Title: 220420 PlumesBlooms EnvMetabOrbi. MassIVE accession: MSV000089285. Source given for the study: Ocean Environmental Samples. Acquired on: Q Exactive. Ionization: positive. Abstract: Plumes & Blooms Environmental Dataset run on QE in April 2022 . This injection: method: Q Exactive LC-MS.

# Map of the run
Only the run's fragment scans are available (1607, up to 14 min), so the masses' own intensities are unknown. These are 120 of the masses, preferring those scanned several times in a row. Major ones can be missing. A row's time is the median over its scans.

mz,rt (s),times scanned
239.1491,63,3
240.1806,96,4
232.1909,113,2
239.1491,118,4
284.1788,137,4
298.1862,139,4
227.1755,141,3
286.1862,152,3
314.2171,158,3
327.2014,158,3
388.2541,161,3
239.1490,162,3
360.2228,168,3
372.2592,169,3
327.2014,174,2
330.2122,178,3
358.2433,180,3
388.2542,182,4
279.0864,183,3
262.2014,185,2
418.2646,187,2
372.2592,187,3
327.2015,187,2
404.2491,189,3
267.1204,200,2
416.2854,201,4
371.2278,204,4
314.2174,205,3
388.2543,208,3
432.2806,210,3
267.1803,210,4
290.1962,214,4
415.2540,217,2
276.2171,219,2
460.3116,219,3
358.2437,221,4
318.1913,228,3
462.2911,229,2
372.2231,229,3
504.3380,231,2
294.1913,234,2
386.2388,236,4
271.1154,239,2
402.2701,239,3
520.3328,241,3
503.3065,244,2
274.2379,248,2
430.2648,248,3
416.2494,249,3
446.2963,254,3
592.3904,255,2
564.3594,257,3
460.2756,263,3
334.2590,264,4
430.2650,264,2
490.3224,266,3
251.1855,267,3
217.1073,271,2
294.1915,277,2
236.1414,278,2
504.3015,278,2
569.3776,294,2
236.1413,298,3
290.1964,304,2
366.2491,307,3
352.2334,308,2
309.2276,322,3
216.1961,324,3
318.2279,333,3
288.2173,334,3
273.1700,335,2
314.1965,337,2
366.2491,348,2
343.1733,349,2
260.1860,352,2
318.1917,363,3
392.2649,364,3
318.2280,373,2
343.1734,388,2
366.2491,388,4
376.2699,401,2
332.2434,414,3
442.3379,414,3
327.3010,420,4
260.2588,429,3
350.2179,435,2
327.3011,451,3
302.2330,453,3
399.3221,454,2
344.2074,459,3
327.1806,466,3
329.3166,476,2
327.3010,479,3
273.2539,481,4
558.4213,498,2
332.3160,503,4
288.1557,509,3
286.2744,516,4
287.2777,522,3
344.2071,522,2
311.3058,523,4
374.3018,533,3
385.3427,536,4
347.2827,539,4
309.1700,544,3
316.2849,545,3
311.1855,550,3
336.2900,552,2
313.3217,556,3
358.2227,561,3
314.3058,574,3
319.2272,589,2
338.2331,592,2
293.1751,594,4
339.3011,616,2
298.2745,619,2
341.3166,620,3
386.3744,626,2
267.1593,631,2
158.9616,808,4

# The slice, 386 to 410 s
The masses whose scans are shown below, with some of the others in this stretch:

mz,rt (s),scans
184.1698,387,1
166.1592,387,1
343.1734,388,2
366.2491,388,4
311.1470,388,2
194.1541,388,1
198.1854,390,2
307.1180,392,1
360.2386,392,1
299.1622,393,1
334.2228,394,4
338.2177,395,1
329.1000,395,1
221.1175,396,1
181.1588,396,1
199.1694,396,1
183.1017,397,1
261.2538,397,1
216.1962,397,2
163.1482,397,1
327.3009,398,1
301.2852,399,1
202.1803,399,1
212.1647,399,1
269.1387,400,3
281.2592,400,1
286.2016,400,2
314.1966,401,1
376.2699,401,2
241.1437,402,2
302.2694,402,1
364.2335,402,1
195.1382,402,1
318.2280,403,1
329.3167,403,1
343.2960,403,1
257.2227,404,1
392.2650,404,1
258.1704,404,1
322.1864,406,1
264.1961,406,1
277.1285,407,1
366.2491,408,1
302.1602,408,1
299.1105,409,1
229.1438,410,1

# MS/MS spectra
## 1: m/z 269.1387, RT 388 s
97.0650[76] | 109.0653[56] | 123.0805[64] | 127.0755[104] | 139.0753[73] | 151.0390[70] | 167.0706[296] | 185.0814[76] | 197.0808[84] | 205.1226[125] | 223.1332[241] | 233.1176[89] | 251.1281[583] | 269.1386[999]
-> Likely formula C14H20O5 ([M+H]+, ion C14H21O5+). (p = 0.85).
Assigned peaks:
- 97.0650: C6H9O+ loss of C8H12O4
- 109.0653: C7H9O+ loss of C7H12O4
- 123.0805: C8H11O+ loss of C6H10O4
- 127.0755: C7H11O2+ loss of C7H10O3
- 139.0753: C8H11O2+ loss of C6H10O3
- 151.0390: C8H7O3+ loss of C6H14O2
- 167.0706: C9H11O3+ loss of C5H10O2
- 185.0814: C9H13O4+ loss of C5H8O
- 197.0808: C10H13O4+ loss of C4H8O
- 205.1226: C13H17O2+ loss of CH2O2 + H2O
- 223.1332: C13H19O3+ loss of CH2O2
- 233.1176: C14H17O3+ loss of 2 H2O
- 251.1281: C14H19O4+ loss of H2O
- 269.1386: C14H21O5+ (precursor)

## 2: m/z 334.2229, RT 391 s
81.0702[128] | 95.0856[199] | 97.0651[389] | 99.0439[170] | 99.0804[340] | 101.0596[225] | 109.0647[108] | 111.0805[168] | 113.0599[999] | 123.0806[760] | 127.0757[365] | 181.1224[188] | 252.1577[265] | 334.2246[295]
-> Likely formula C16H28O6 ([M+NH4]+, ion C16H32NO6+). (p = 0.96).
Assigned peaks:
- 81.0702: C6H9+
- 95.0856: C7H11+
- 97.0651: C6H9O+
- 99.0439: C5H7O2+
- 99.0804: C6H11O+
- 101.0596: C5H9O2+
- 109.0647: C7H9O+
- 111.0805: C7H11O+
- 113.0599: C6H9O2+
- 123.0806: C8H11O+
- 127.0757: C7H11O2+
- 181.1224: C11H17O2+
- 334.2246: C16H32NO6+ (precursor)

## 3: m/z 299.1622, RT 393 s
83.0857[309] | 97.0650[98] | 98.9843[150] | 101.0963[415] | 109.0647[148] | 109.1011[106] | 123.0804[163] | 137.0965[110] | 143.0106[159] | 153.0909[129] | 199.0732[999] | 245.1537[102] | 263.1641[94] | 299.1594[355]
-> [M+H]+ of C12H27O6P; best candidate, uncertain: Bis(2-butoxyethyl) hydrogen phosphate, CCCCOCCOP(=O)(O)OCCOCCCC. (p = 0.55).
Assigned peaks:
- 83.0857: C6H11+
- 97.0650: C6H9O+
- 98.9843: H4O4P+
- 101.0963: C6H13O+ loss of C6H15O5P
- 109.0647: C7H9O+
- 109.1011: C8H13+
- 123.0804: C8H11O+
- 137.0965: C9H13O+
- 143.0106: C2H8O5P+ loss of C10H20O
- 153.0909: C9H13O2+
- 199.0732: C6H16O5P+ loss of C6H12O
- 299.1594: C12H28O6P+ (precursor)
Candidates for C12H27O6P [M+H]+, with the chance of each:
- Bis(2-butoxyethyl) hydrogen phosphate, CCCCOCCOP(=O)(O)OCCOCCCC 0.55
- something else 0.45

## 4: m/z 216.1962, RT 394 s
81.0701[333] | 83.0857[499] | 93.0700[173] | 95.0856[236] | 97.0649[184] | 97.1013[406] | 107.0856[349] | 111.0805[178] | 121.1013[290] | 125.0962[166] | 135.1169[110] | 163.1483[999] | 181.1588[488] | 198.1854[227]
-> The ion is C12H26NO2+. (p = 1.00).
Assigned peaks:
- 81.0701: C6H9+
- 83.0857: C6H11+ loss of C6H15NO2
- 93.0700: C7H9+
- 95.0856: C7H11+
- 97.0649: C6H9O+
- 97.1013: C7H13+ loss of C5H13NO2
- 107.0856: C8H11+
- 111.0805: C7H11O+
- 121.1013: C9H13+
- 135.1169: C10H15+
- 163.1483: C12H19+ loss of 2 H2O + NH3
- 181.1588: C12H21O+ loss of H2O + NH3
- 198.1854: C12H24NO+ loss of H2O

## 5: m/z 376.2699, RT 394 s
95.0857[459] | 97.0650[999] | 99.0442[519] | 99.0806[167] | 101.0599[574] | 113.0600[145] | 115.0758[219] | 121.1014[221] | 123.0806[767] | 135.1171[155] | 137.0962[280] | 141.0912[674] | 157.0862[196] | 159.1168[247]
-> Likely formula C19H34O6 ([M+NH4]+, ion C19H38NO6+). (p = 0.97).
Assigned peaks:
- 95.0857: C7H11+
- 97.0650: C6H9O+
- 99.0442: C5H7O2+
- 99.0806: C6H11O+
- 101.0599: C5H9O2+
- 113.0600: C6H9O2+
- 115.0758: C6H11O2+
- 121.1014: C9H13+
- 123.0806: C8H11O+
- 135.1171: C10H15+
- 137.0962: C9H13O+
- 141.0912: C8H13O2+
- 157.0862: C8H13O3+
- 159.1168: C12H15+

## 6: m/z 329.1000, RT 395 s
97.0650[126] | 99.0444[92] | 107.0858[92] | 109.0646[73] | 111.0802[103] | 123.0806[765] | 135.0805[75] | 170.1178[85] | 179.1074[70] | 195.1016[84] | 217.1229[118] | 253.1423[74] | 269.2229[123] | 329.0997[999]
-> Tentative composition C16H18NaO6+. (p = 0.81).
Assigned peaks:
- 97.0650: C6H9O+
- 99.0444: C5H7O2+
- 107.0858: C8H11+
- 109.0646: C7H9O+
- 111.0802: C7H11O+
- 123.0806: C8H11O+
- 135.0805: C9H11O+ loss of C7H7NaO5
- 179.1074: C11H15O2+ loss of C5H3NaO4
- 195.1016: C11H15O3+ loss of C5H3NaO3
- 217.1229: C14H17O2+ loss of C2HNaO4
- 329.0997: C16H18NaO6+ (precursor)

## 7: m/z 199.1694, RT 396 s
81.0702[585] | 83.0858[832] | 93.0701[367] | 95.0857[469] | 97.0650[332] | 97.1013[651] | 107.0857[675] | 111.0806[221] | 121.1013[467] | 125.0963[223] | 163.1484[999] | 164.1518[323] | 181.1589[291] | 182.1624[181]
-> [M+H]+ of C12H22O2; best candidate, uncertain: 5-Dodecanolide, CCCCCCCC1CCCC(=O)O1. (p = 0.69). Likely class: Lactones.
Assigned peaks:
- 81.0702: C6H9+ loss of C6H14O2
- 83.0858: C6H11+ loss of C6H12O2
- 93.0701: C7H9+
- 95.0857: C7H11+ loss of C5H12O2
- 97.0650: C6H9O+ loss of C6H14O
- 97.1013: C7H13+ loss of C5H10O2
- 107.0857: C8H11+
- 111.0806: C7H11O+ loss of C5H12O
- 121.1013: C9H13+
- 125.0963: C8H13O+ loss of C4H10O
- 163.1484: C12H19+ loss of 2 H2O
- 181.1589: C12H21O+ loss of H2O
Candidates for C12H22O2 [M+H]+, with the chance of each:
- 5-Dodecanolide, CCCCCCCC1CCCC(=O)O1 0.69
- gamma-Dodecalactone, CCCCCCCCC1CCC(=O)O1 0.05
- 7-Hexyloxepan-2-one, CCCCCCC1CCCCC(=O)O1 0.05
- something else 0.21

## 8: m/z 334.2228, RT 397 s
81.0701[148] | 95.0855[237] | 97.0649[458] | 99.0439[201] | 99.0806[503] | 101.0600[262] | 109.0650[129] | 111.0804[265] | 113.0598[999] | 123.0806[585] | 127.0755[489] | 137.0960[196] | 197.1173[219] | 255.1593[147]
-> Likely formula C16H28O6 ([M+NH4]+, ion C16H32NO6+). (p = 0.98).
Assigned peaks:
- 81.0701: C6H9+
- 95.0855: C7H11+
- 97.0649: C6H9O+
- 99.0439: C5H7O2+
- 99.0806: C6H11O+
- 101.0600: C5H9O2+
- 109.0650: C7H9O+
- 111.0804: C7H11O+
- 113.0598: C6H9O2+
- 123.0806: C8H11O+
- 127.0755: C7H11O2+
- 137.0960: C9H13O+
- 255.1593: C14H23O4+

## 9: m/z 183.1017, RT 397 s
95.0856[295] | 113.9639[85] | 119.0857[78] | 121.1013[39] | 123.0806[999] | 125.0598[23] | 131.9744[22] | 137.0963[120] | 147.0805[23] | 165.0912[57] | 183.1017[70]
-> The ion is C10H15O3+. (p = 1.00).
Assigned peaks:
- 95.0856: C7H11+ loss of C3H4O3
- 119.0857: C9H11+ loss of CH2O2 + H2O
- 123.0806: C8H11O+ loss of C2H4O2
- 137.0963: C9H13O+ loss of CH2O2
- 165.0912: C10H13O2+ loss of H2O
- 183.1017: C10H15O3+ (precursor)

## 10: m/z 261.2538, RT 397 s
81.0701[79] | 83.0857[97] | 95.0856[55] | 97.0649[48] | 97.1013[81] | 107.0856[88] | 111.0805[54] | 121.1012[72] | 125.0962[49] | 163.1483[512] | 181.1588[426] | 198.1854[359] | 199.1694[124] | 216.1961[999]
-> Tentative composition C14H33N2O2+. (p = 0.53).
Assigned peaks:
- 81.0701: C6H9+
- 83.0857: C6H11+
- 95.0856: C7H11+
- 97.0649: C6H9O+
- 97.1013: C7H13+
- 107.0856: C8H11+
- 111.0805: C7H11O+
- 121.1012: C9H13+
- 125.0962: C8H13O+
- 198.1854: C12H24NO+
- 216.1961: C12H26NO2+ loss of C2H7N

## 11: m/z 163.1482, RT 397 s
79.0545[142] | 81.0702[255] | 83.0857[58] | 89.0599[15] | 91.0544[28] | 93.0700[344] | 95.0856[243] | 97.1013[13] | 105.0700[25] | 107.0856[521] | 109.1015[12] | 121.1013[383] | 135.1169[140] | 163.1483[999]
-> Appears at about the same time as scan 7, and the two masses fit one molecule, C12H22O2, as [M+H]+ there and [M+H-2H2O]+ here. That would make the ion C12H19+.
Assigned peaks:
- 79.0545: C6H7+ loss of C6H12
- 81.0702: C6H9+ loss of C6H10
- 83.0857: C6H11+ loss of C6H8
- 91.0544: C7H7+ loss of C5H12
- 93.0700: C7H9+ loss of C5H10
- 95.0856: C7H11+ loss of C5H8
- 105.0700: C8H9+ loss of C4H10
- 107.0856: C8H11+ loss of C4H8
- 121.1013: C9H13+ loss of C3H6
- 135.1169: C10H15+ loss of C2H4
- 163.1483: C12H19+ (precursor)

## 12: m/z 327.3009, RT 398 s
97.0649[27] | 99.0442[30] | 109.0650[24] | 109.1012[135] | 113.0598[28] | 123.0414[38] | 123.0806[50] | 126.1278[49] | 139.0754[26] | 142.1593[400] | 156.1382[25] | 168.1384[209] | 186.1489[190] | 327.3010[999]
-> Tentative composition C19H39N2O2+. (p = 0.88).
Assigned peaks:
- 97.0649: C6H9O+
- 99.0442: C5H7O2+
- 109.0650: C7H9O+
- 109.1012: C8H13+
- 113.0598: C6H9O2+
- 123.0806: C8H11O+
- 126.1278: C8H16N+
- 139.0754: C8H11O2+
- 142.1593: C9H20N+ loss of C10H19NO2
- 156.1382: C9H18NO+ loss of C10H21NO
- 168.1384: C10H18NO+ loss of C9H21NO
- 186.1489: C10H20NO2+ loss of C9H19N
- 327.3010: C19H39N2O2+ (precursor)

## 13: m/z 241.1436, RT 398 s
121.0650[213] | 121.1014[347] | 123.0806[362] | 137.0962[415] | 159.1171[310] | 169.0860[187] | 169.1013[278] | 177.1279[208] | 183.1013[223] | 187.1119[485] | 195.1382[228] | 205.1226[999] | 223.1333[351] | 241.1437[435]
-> Likely formula C13H20O4 ([M+H]+, ion C13H21O4+). (p = 0.77).
Assigned peaks:
- 121.0650: C8H9O+ loss of C5H12O3
- 121.1014: C9H13+ loss of C4H8O4
- 123.0806: C8H11O+ loss of C5H10O3
- 137.0962: C9H13O+ loss of C4H8O3
- 159.1171: C12H15+
- 169.0860: C9H13O3+ loss of C4H8O
- 169.1013: C13H13+
- 177.1279: C12H17O+ loss of CH2O2 + H2O
- 183.1013: C10H15O3+ loss of C3H6O
- 187.1119: C13H15O+ loss of 3 H2O
- 195.1382: C12H19O2+ loss of CH2O2
- 205.1226: C13H17O2+ loss of 2 H2O
- 223.1333: C13H19O3+ loss of H2O
- 241.1437: C13H21O4+ (precursor)

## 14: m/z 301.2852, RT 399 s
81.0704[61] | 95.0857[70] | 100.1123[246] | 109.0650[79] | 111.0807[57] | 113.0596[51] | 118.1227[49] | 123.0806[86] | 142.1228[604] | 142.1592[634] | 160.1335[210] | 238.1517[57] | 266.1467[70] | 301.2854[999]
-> Tentative composition C17H37N2O2+. This ion alone may not settle the call. (p = 0.60).
Assigned peaks:
- 81.0704: C6H9+
- 95.0857: C7H11+
- 100.1123: C6H14N+
- 109.0650: C7H9O+
- 111.0807: C7H11O+
- 113.0596: C6H9O2+
- 118.1227: C6H16NO+ loss of C11H21NO
- 123.0806: C8H11O+
- 142.1228: C8H16NO+ loss of C9H21NO
- 142.1592: C9H20N+ loss of C8H17NO2
- 160.1335: C8H18NO2+ loss of C9H19N
- 301.2854: C17H37N2O2+ (precursor)

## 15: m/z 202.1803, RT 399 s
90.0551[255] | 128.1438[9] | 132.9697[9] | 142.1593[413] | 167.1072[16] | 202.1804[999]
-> Likely formula C11H23NO2 ([M+H]+, ion C11H24NO2+). (p = 0.97).
Assigned peaks:
- 90.0551: C3H8NO2+ loss of C8H16
- 142.1593: C9H20N+ loss of C2H4O2
- 202.1804: C11H24NO2+ (precursor)

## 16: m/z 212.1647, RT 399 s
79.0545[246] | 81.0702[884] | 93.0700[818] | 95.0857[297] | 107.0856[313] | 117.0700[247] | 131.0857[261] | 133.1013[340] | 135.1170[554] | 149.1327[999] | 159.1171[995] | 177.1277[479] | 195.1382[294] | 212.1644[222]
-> The ion is C12H22NO2+. (p = 1.00).
Assigned peaks:
- 79.0545: C6H7+ loss of C6H15NO2
- 81.0702: C6H9+ loss of C6H13NO2
- 93.0700: C7H9+ loss of C5H13NO2
- 95.0857: C7H11+ loss of C5H11NO2
- 107.0856: C8H11+ loss of C4H11NO2
- 117.0700: C9H9+
- 131.0857: C10H11+
- 133.1013: C10H13+
- 135.1170: C10H15+ loss of C2H7NO2
- 149.1327: C11H17+ loss of CH5NO2
- 159.1171: C12H15+ loss of 2 H2O + NH3
- 177.1277: C12H17O+ loss of H2O + NH3
- 195.1382: C12H19O2+ loss of NH3
- 212.1644: C12H22NO2+ (precursor)

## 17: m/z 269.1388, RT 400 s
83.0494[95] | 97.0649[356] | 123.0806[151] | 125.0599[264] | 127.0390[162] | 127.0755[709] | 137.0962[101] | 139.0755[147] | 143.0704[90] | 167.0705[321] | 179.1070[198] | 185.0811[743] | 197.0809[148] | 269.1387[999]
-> The ion is C14H21O5+. (p = 1.00).
Assigned peaks:
- 83.0494: C5H7O+ loss of C9H14O4
- 97.0649: C6H9O+ loss of C8H12O4
- 123.0806: C8H11O+ loss of C6H10O4
- 125.0599: C7H9O2+ loss of C7H12O3
- 127.0390: C6H7O3+ loss of C8H14O2
- 127.0755: C7H11O2+ loss of C7H10O3
- 137.0962: C9H13O+ loss of C5H8O4
- 139.0755: C8H11O2+ loss of C6H10O3
- 143.0704: C7H11O3+ loss of C7H10O2
- 167.0705: C9H11O3+ loss of C5H10O2
- 179.1070: C11H15O2+ loss of C3H6O3
- 185.0811: C9H13O4+ loss of C5H8O
- 197.0809: C10H13O4+ loss of C4H8O
- 269.1387: C14H21O5+ (precursor)

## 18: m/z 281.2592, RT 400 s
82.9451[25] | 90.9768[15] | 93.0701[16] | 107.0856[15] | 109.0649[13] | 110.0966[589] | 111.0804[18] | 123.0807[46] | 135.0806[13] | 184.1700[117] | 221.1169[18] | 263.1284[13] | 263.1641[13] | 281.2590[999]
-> Likely formula C17H32N2O ([M+H]+, ion C17H33N2O+). (p = 0.78).
Assigned peaks:
- 110.0966: C7H12N+ loss of C10H21NO
- 123.0807: C8H11O+ loss of C9H22N2
- 184.1700: C11H22NO+ loss of C6H11N
- 281.2590: C17H33N2O+ (precursor)

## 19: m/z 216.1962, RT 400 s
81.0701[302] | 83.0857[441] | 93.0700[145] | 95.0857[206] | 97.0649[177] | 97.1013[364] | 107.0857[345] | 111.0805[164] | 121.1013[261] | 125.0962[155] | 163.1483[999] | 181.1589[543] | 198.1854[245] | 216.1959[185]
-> Elutes with scan 7, and together they fit one molecule, C12H22O2, as [M+H]+ there and [M+NH4]+ here. So this ion is probably C12H26NO2+.
Assigned peaks:
- 81.0701: C6H9+
- 83.0857: C6H11+ loss of C6H15NO2
- 93.0700: C7H9+
- 95.0857: C7H11+
- 97.0649: C6H9O+
- 97.1013: C7H13+ loss of C5H13NO2
- 107.0857: C8H11+
- 111.0805: C7H11O+
- 121.1013: C9H13+
- 163.1483: C12H19+ loss of 2 H2O + NH3
- 181.1589: C12H21O+ loss of H2O + NH3
- 198.1854: C12H24NO+ loss of H2O
- 216.1959: C12H26NO2+ (precursor)

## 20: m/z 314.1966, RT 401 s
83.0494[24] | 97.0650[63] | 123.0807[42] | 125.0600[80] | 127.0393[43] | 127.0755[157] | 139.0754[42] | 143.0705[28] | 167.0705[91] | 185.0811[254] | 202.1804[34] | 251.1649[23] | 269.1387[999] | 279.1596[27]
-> Tentative composition C16H28NO5+. (p = 0.77).
Assigned peaks:
- 97.0650: C6H9O+
- 123.0807: C8H11O+ loss of C8H17NO4
- 125.0600: C7H9O2+ loss of C9H19NO3
- 127.0393: C6H7O3+ loss of C10H21NO2
- 127.0755: C7H11O2+ loss of C9H17NO3
- 139.0754: C8H11O2+ loss of C8H17NO3
- 167.0705: C9H11O3+ loss of C7H17NO2
- 185.0811: C9H13O4+ loss of C7H15NO
- 269.1387: C14H21O5+ loss of C2H7N

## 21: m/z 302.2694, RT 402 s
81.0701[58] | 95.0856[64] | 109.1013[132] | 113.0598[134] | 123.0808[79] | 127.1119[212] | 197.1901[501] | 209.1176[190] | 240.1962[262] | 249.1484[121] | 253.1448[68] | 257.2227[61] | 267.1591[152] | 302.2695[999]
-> Tentative composition C17H36NO3+. (p = 0.84).
Assigned peaks:
- 81.0701: C6H9+
- 95.0856: C7H11+
- 109.1013: C8H13+
- 113.0598: C6H9O2+
- 123.0808: C8H11O+
- 127.1119: C8H15O+ loss of C9H21NO2
- 197.1901: C13H25O+ loss of C4H11NO2
- 240.1962: C14H26NO2+
- 302.2695: C17H36NO3+ (precursor)

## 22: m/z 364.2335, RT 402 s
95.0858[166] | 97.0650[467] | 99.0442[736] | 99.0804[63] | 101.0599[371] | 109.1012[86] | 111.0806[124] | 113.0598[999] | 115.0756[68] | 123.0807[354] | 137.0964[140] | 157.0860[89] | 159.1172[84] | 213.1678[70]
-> Likely formula C17H30O7 ([M+NH4]+, ion C17H34NO7+). (p = 0.93).
Assigned peaks:
- 95.0858: C7H11+
- 97.0650: C6H9O+
- 99.0442: C5H7O2+
- 99.0804: C6H11O+
- 101.0599: C5H9O2+
- 109.1012: C8H13+
- 111.0806: C7H11O+
- 113.0598: C6H9O2+
- 115.0756: C6H11O2+
- 123.0807: C8H11O+
- 137.0964: C9H13O+
- 157.0860: C8H13O3+
- 159.1172: C12H15+

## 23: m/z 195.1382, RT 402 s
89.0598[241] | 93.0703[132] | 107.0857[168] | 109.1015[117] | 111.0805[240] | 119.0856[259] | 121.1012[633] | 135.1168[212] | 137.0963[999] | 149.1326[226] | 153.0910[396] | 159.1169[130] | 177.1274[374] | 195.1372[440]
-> The ion is C12H19O2+. (p = 1.00).
Assigned peaks:
- 93.0703: C7H9+ loss of C5H10O2
- 107.0857: C8H11+ loss of C4H8O2
- 109.1015: C8H13+ loss of C4H6O2
- 111.0805: C7H11O+ loss of C5H8O
- 119.0856: C9H11+ loss of C3H8O2
- 121.1012: C9H13+ loss of C3H6O2
- 135.1168: C10H15+ loss of C2H4O2
- 137.0963: C9H13O+ loss of C3H6O
- 149.1326: C11H17+ loss of CH2O2
- 153.0910: C9H13O2+ loss of C3H6
- 159.1169: C12H15+ loss of 2 H2O
- 177.1274: C12H17O+ loss of H2O
- 195.1372: C12H19O2+ (precursor)

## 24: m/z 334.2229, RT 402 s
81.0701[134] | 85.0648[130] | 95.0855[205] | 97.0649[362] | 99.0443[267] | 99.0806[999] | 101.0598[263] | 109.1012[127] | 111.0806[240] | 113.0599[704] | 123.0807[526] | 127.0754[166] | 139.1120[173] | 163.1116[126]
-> The ion is C16H32NO6+. (p = 1.00).
Assigned peaks:
- 81.0701: C6H9+
- 85.0648: C5H9O+
- 95.0855: C7H11+
- 97.0649: C6H9O+
- 99.0443: C5H7O2+
- 99.0806: C6H11O+
- 101.0598: C5H9O2+
- 109.1012: C8H13+
- 111.0806: C7H11O+
- 113.0599: C6H9O2+
- 123.0807: C8H11O+
- 127.0754: C7H11O2+
- 139.1120: C9H15O+ loss of C7H17NO5
- 163.1116: C11H15O+

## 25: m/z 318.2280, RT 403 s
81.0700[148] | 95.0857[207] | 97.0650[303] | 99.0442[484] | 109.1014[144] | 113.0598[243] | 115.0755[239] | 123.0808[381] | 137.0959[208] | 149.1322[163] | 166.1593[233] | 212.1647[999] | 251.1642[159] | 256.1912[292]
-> Tentative composition C16H32NO5+. (p = 0.81).
Assigned peaks:
- 81.0700: C6H9+
- 95.0857: C7H11+
- 97.0650: C6H9O+
- 99.0442: C5H7O2+
- 109.1014: C8H13+
- 113.0598: C6H9O2+
- 115.0755: C6H11O2+
- 123.0808: C8H11O+
- 137.0959: C9H13O+
- 149.1322: C11H17+
- 166.1593: C11H20N+ loss of C5H12O5
- 212.1647: C12H22NO2+ loss of C4H10O3
- 251.1642: C15H23O3+
- 256.1912: C14H26NO3+ loss of C2H6O2

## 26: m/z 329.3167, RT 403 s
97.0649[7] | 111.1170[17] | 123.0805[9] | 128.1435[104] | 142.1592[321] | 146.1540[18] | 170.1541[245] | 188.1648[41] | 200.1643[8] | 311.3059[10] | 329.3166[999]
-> Likely formula C19H40N2O2 ([M+H]+, ion C19H41N2O2+). (p = 0.98).
Assigned peaks:
- 111.1170: C8H15+
- 128.1435: C8H18N+
- 142.1592: C9H20N+ loss of C10H21NO2
- 146.1540: C8H20NO+ loss of C11H21NO
- 170.1541: C10H20NO+ loss of C9H21NO
- 188.1648: C10H22NO2+ loss of C9H19N
- 329.3166: C19H41N2O2+ (precursor)

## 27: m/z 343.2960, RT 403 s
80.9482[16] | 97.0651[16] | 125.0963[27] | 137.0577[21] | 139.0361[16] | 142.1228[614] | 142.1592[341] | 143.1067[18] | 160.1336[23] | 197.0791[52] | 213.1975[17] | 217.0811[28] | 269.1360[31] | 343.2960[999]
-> The ion is C19H39N2O3+. (p = 1.00).
Assigned peaks:
- 125.0963: C8H13O+
- 142.1228: C8H16NO+
- 142.1592: C9H20N+
- 343.2960: C19H39N2O3+ (precursor)

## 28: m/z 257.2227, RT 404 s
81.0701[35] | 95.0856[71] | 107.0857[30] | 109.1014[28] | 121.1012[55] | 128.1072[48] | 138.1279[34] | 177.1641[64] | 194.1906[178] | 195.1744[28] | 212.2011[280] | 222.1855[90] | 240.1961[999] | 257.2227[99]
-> Likely formula C14H28N2O2 ([M+H]+, ion C14H29N2O2+). (p = 0.80). Likely class: Fatty Acyls.
Assigned peaks:
- 95.0856: C7H11+ loss of C7H18N2O2
- 121.1012: C9H13+
- 128.1072: C7H14NO+ loss of C7H15NO
- 177.1641: C13H21+
- 194.1906: C13H24N+ loss of CH5NO2
- 212.2011: C13H26NO+ loss of CH3NO
- 222.1855: C14H24NO+ loss of H2O + NH3
- 240.1961: C14H26NO2+ loss of NH3
- 257.2227: C14H29N2O2+ (precursor)
Candidates, with the chance of each:
- tetradecanediamide, NC(=O)CCCCCCCCCCCCC(N)=O as [M+H]+ 0.44
- 13-cyanotridecanoic acid, N#CCCCCCCCCCCCCC(=O)O as [M+NH4]+ 0.07
- something else 0.49

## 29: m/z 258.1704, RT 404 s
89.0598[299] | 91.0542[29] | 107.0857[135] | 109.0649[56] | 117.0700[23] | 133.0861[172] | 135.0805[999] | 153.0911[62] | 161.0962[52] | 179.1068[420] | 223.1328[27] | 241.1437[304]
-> Comes out with scan 13, and the two masses fit one molecule, C13H20O4, as [M+H]+ there and [M+NH4]+ here. That would make the ion C13H24NO4+.
Assigned peaks:
- 89.0598: C4H9O2+ loss of C9H15NO2
- 107.0857: C8H11+ loss of C5H13NO4
- 109.0649: C7H9O+ loss of C6H15NO3
- 133.0861: C6H13O3+ loss of C7H11NO
- 135.0805: C9H11O+
- 153.0911: C9H13O2+ loss of C4H11NO2
- 161.0962: C11H13O+
- 179.1068: C11H15O2+
- 241.1437: C13H21O4+ loss of NH3

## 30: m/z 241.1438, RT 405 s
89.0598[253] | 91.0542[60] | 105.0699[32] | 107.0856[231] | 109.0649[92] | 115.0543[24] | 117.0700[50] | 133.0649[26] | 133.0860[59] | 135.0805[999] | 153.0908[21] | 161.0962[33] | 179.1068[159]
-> The ion is C13H21O4+. (p = 1.00).
Assigned peaks:
- 89.0598: C4H9O2+ loss of C9H12O2
- 91.0542: C7H7+ loss of C6H14O4
- 107.0856: C8H11+ loss of C5H10O4
- 109.0649: C7H9O+ loss of C6H12O3
- 117.0700: C9H9+
- 133.0860: C6H13O3+ loss of C7H8O
- 135.0805: C9H11O+ loss of C4H10O3
- 179.1068: C11H15O2+ loss of C2H6O2

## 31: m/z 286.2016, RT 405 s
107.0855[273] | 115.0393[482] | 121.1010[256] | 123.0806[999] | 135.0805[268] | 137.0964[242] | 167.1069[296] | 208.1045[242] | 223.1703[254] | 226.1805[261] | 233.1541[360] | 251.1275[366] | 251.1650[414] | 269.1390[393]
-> The ion is C15H28NO4+. (p = 0.99).
Assigned peaks:
- 107.0855: C8H11+ loss of C7H17NO4
- 115.0393: C5H7O3+ loss of C10H21NO
- 121.1010: C9H13+ loss of C6H15NO4
- 123.0806: C8H11O+ loss of C7H17NO3
- 135.0805: C9H11O+
- 137.0964: C9H13O+ loss of C6H15NO3
- 167.1069: C10H15O2+ loss of C5H13NO2
- 223.1703: C14H23O2+ loss of CH5NO2
- 226.1805: C13H24NO2+ loss of C2H4O2
- 233.1541: C15H21O2+ loss of 2 H2O + NH3
- 251.1650: C15H23O3+ loss of H2O + NH3

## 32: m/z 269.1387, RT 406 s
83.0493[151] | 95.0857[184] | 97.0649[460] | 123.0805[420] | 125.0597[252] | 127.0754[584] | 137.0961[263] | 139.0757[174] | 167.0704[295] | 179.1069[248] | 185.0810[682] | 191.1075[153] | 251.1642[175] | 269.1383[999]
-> The ion is C14H21O5+. (p = 1.00).
Assigned peaks:
- 83.0493: C5H7O+ loss of C9H14O4
- 95.0857: C7H11+ loss of C7H10O5
- 97.0649: C6H9O+ loss of C8H12O4
- 123.0805: C8H11O+ loss of C6H10O4
- 125.0597: C7H9O2+ loss of C7H12O3
- 127.0754: C7H11O2+ loss of C7H10O3
- 137.0961: C9H13O+ loss of C5H8O4
- 139.0757: C8H11O2+ loss of C6H10O3
- 167.0704: C9H11O3+ loss of C5H10O2
- 179.1069: C11H15O2+ loss of C3H6O3
- 185.0810: C9H13O4+ loss of C5H8O
- 191.1075: C12H15O2+ loss of C2H6O3
- 269.1383: C14H21O5+ (precursor)

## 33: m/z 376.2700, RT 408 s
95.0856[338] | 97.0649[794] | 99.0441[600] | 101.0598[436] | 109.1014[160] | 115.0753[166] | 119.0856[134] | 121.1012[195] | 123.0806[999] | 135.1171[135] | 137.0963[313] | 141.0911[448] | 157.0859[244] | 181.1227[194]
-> Likely formula C19H34O6 ([M+NH4]+, ion C19H38NO6+). (p = 0.97).
Assigned peaks:
- 95.0856: C7H11+
- 97.0649: C6H9O+
- 99.0441: C5H7O2+
- 101.0598: C5H9O2+
- 109.1014: C8H13+
- 115.0753: C6H11O2+
- 119.0856: C9H11+
- 121.1012: C9H13+
- 123.0806: C8H11O+
- 135.1171: C10H15+
- 137.0963: C9H13O+
- 141.0911: C8H13O2+
- 157.0859: C8H13O3+
- 181.1227: C11H17O2+

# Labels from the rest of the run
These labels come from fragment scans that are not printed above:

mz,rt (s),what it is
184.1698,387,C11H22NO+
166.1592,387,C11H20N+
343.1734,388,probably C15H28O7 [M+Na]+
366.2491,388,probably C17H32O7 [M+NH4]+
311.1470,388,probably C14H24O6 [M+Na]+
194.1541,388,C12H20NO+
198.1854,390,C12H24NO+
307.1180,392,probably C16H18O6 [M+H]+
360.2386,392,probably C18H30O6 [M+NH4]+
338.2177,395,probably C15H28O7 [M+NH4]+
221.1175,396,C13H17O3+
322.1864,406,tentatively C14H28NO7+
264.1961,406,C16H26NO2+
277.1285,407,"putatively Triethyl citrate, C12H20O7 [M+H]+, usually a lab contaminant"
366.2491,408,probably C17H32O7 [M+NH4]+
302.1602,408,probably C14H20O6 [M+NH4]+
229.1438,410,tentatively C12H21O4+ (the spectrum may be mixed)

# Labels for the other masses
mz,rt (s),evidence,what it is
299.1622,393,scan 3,"tentatively Bis(2-butoxyethyl) hydrogen phosphate, C12H27O6P [M+H]+, usually a lab contaminant"
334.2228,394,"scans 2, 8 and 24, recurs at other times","probably C16H28O6 [M+NH4]+ (perhaps background, or a peak's tail)"
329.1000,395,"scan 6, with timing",probably [M+Na]+ of the molecule that gives 307.1180 (C16H18O6)
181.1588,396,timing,probably [M+H-H2O]+ of the molecule that gives 199.1694 (tentatively 5-Dodecanolide)
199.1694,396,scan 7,"tentatively 5-Dodecanolide, C12H22O2 [M+H]+"
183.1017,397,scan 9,C10H15O3+
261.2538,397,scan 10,tentatively C14H33N2O2+
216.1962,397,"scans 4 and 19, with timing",probably [M+NH4]+ of the molecule that gives 199.1694 (tentatively 5-Dodecanolide)
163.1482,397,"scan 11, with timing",probably [M+H-2H2O]+ of the molecule that gives 199.1694 (tentatively 5-Dodecanolide)
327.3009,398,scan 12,tentatively C19H39N2O2+
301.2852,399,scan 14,tentatively C17H37N2O2+
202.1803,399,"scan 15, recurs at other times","probably C11H23NO2 [M+H]+ (perhaps background, or a peak's tail)"
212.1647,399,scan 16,C12H22NO2+
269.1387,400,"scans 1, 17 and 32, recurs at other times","probably C14H20O5 [M+H]+ (perhaps background, or a peak's tail)"
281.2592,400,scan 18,probably C17H32N2O [M+H]+
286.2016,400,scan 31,C15H28NO4+
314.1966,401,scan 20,tentatively C16H28NO5+
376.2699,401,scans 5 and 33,probably C19H34O6 [M+NH4]+
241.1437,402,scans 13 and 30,probably C13H20O4 [M+H]+
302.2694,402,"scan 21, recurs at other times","tentatively C17H36NO3+ (perhaps background, or a peak's tail)"
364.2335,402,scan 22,probably C17H30O7 [M+NH4]+
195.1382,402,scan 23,C12H19O2+
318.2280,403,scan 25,tentatively C16H32NO5+
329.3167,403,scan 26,probably C19H40N2O2 [M+H]+
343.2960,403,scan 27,C19H39N2O3+
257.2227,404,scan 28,probably C14H28N2O2 [M+H]+
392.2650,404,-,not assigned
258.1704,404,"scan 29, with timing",probably [M+NH4]+ of the molecule that gives 241.1437 (C13H20O4)
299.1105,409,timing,"probably [M+Na]+ of the molecule that gives 277.1285 (putatively Triethyl citrate), usually a lab contaminant"

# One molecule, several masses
- At 392 s, 2 masses probably come from one molecule, C16H18O6: 307.1180 [M+H]+ and 329.1000 [M+Na]+.
- At 396 s, 4 masses probably come from one molecule, tentatively 5-Dodecanolide (C12H22O2): 199.1694 [M+H]+, 216.1962 [M+NH4]+, 181.1588 [M+H-H2O]+ and 163.1482 [M+H-2H2O]+.
- At 402 s, 2 masses probably come from one molecule, C13H20O4: 241.1437 [M+H]+ and 258.1704 [M+NH4]+.
- At 407 s, 2 masses probably come from one molecule, putatively Triethyl citrate (C12H20O7), usually a lab contaminant: 277.1285 [M+H]+ and 299.1105 [M+Na]+.